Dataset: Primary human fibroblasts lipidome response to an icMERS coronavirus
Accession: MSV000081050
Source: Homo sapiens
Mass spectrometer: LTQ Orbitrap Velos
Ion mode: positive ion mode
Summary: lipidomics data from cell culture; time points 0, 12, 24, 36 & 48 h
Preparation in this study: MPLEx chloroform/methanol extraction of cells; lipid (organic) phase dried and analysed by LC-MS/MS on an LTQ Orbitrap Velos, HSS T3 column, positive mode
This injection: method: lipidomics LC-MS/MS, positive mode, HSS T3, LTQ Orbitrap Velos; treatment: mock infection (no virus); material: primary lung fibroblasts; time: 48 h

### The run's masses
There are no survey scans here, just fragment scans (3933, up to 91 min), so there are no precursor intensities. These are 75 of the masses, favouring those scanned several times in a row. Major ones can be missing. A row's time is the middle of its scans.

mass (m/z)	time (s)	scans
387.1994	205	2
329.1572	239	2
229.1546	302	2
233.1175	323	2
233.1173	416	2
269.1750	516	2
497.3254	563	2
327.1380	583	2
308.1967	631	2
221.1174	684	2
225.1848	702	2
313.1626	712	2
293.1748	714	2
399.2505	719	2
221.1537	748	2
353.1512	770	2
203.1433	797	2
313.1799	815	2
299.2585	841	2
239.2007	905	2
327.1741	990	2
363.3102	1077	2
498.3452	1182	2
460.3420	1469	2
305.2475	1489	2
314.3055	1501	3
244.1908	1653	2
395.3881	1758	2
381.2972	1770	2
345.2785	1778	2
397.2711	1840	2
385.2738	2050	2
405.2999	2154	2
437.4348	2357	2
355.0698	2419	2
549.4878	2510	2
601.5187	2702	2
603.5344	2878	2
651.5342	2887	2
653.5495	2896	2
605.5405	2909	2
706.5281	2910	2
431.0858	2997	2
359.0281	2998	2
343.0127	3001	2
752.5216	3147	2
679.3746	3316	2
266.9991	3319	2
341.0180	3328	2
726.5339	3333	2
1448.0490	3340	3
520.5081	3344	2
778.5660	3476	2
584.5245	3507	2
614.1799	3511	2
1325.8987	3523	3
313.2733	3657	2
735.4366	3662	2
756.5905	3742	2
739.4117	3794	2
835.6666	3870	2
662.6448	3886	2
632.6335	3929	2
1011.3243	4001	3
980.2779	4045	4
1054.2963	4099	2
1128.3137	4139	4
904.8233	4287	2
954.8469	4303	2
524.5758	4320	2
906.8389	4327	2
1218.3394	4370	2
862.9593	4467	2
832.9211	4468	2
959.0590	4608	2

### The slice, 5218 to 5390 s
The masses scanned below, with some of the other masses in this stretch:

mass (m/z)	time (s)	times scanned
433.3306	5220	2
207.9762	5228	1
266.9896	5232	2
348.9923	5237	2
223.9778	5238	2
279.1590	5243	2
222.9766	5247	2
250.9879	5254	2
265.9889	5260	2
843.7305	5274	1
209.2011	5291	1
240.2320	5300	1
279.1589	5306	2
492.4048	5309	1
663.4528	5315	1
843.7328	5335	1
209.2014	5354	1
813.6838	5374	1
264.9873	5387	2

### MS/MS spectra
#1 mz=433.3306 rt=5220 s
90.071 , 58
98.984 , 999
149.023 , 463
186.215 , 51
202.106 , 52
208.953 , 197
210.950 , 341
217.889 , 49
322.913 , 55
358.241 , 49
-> Tentative composition C27H45O4+. A better scan would help confirm this. Some main peaks are unassigned, so the spectrum may be mixed.

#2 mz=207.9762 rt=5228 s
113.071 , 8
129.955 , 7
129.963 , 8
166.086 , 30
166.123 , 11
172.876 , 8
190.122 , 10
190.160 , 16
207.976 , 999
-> No confident match or formula.

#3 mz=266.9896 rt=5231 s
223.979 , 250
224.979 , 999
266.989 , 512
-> Likely inorganic or metal-containing ion.

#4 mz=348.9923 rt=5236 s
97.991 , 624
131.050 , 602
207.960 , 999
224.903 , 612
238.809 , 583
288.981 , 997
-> Likely inorganic or metal-containing ion.

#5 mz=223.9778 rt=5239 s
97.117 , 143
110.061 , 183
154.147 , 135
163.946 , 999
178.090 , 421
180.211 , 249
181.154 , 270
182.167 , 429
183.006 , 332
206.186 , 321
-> Likely inorganic or metal-containing ion. A better scan would help confirm this.

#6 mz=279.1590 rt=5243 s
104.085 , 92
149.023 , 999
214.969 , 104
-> Likely formula C16H22O4 ([M+H]+, ion C16H23O4+).
Peak assignments:
- m/z 149.023 C8H5O3+

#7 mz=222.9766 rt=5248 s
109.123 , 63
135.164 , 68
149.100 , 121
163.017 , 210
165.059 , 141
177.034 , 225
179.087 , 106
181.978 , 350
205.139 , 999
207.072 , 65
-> Likely inorganic or metal-containing ion. A better scan would help confirm this.

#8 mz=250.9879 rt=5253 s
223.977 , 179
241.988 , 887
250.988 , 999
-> Likely inorganic or metal-containing ion. A better scan would help confirm this.

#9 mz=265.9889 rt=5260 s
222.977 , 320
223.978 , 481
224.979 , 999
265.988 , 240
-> Likely inorganic or metal-containing ion.

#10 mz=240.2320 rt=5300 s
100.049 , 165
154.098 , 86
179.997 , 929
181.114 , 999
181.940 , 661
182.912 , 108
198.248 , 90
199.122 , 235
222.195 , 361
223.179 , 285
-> Tentative composition C15H30NO+. Some main peaks are unassigned, so the spectrum may be mixed.

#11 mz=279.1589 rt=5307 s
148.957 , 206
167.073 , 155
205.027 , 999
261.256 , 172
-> The ion is C16H23O4+. A better scan would help confirm this. Some main peaks are unassigned, so the spectrum may be mixed.

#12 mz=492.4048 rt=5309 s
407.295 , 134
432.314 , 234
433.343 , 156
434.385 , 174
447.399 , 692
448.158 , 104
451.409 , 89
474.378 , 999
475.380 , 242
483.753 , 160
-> Tentative composition C30H54NO4+. Some main peaks are unassigned, so the spectrum may be mixed.

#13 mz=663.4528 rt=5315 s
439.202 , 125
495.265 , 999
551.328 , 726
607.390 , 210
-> [M+H]+ of C42H63O4P, probably Tris(2,4-di-tert-butylphenyl)phosphate, CC(C)(C)c1ccc(OP(=O)(Oc2ccc(C(C)(C)C)cc2C(C)(C)C)Oc2ccc(C(C)(C)C)cc2C(C)(C)C)c(C(C)(C)C)c1. Class: Organic phosphoric acids and derivatives.
Ranked candidates for C42H63O4P [M+H]+:
- Tris(2,4-di-tert-butylphenyl)phosphate, CC(C)(C)c1ccc(OP(=O)(Oc2ccc(C(C)(C)C)cc2C(C)(C)C)Oc2ccc(C(C)(C)C)cc2C(C)(C)C)c(C(C)(C)C)c1, p=0.80
- tris(3,5-ditert-butylphenyl) phosphate, CC(C)(C)c1cc(OP(=O)(Oc2cc(C(C)(C)C)cc(C(C)(C)C)c2)Oc2cc(C(C)(C)C)cc(C(C)(C)C)c2)cc(C(C)(C)C)c1, p=0.04
- something else, p=0.16
Peak assignments:
- m/z 607.390 C38H56O4P+ loss of C4H8
- m/z 551.328 C34H48O4P+
- m/z 495.265 C30H40O4P+
- m/z 439.202 C26H32O4P+

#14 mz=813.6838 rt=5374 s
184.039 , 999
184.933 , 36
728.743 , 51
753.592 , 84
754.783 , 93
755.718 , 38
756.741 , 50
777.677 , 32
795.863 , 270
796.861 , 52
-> Tentative composition C47H94N2O6P+.
Peak assignments:
- m/z 184.039 C11H6NO2+

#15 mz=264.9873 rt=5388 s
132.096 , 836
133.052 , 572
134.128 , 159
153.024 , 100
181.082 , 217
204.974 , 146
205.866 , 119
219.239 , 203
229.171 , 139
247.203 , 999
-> No confident match or formula.

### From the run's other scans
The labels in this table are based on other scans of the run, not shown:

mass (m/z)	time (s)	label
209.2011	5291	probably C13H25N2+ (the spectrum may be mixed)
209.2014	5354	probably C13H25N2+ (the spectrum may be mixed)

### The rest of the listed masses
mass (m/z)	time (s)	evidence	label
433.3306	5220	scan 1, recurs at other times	tentatively C27H45O4+ (the spectrum may be mixed) (perhaps background, or a peak's tail)
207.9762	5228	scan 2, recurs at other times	no label (perhaps background, or a peak's tail)
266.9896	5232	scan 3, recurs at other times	probably an inorganic or metal-containing ion (perhaps background, or a peak's tail)
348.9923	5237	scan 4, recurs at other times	probably an inorganic or metal-containing ion (perhaps background, or a peak's tail)
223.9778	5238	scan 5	probably an inorganic or metal-containing ion
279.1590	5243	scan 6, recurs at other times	probably C16H22O4 [M+H]+ (perhaps background, or a peak's tail)
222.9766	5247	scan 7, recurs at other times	probably an inorganic or metal-containing ion (perhaps background, or a peak's tail)
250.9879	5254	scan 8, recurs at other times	probably an inorganic or metal-containing ion (perhaps background, or a peak's tail)
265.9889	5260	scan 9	probably an inorganic or metal-containing ion
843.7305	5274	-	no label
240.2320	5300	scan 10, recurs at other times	tentatively C15H30NO+ (the spectrum may be mixed) (perhaps background, or a peak's tail)
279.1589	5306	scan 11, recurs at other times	probably C16H23O4+ (the spectrum may be mixed) (perhaps background, or a peak's tail)
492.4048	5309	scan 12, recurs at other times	tentatively C30H54NO4+ (the spectrum may be mixed) (perhaps background, or a peak's tail)
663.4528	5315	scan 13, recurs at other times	likely Tris(2,4-di-tert-butylphenyl)phosphate, C42H63O4P [M+H]+, usually a lab contaminant (perhaps background, or a peak's tail)
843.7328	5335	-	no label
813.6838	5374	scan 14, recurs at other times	tentatively C47H94N2O6P+ (perhaps background, or a peak's tail)
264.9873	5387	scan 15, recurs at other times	no label (perhaps background, or a peak's tail)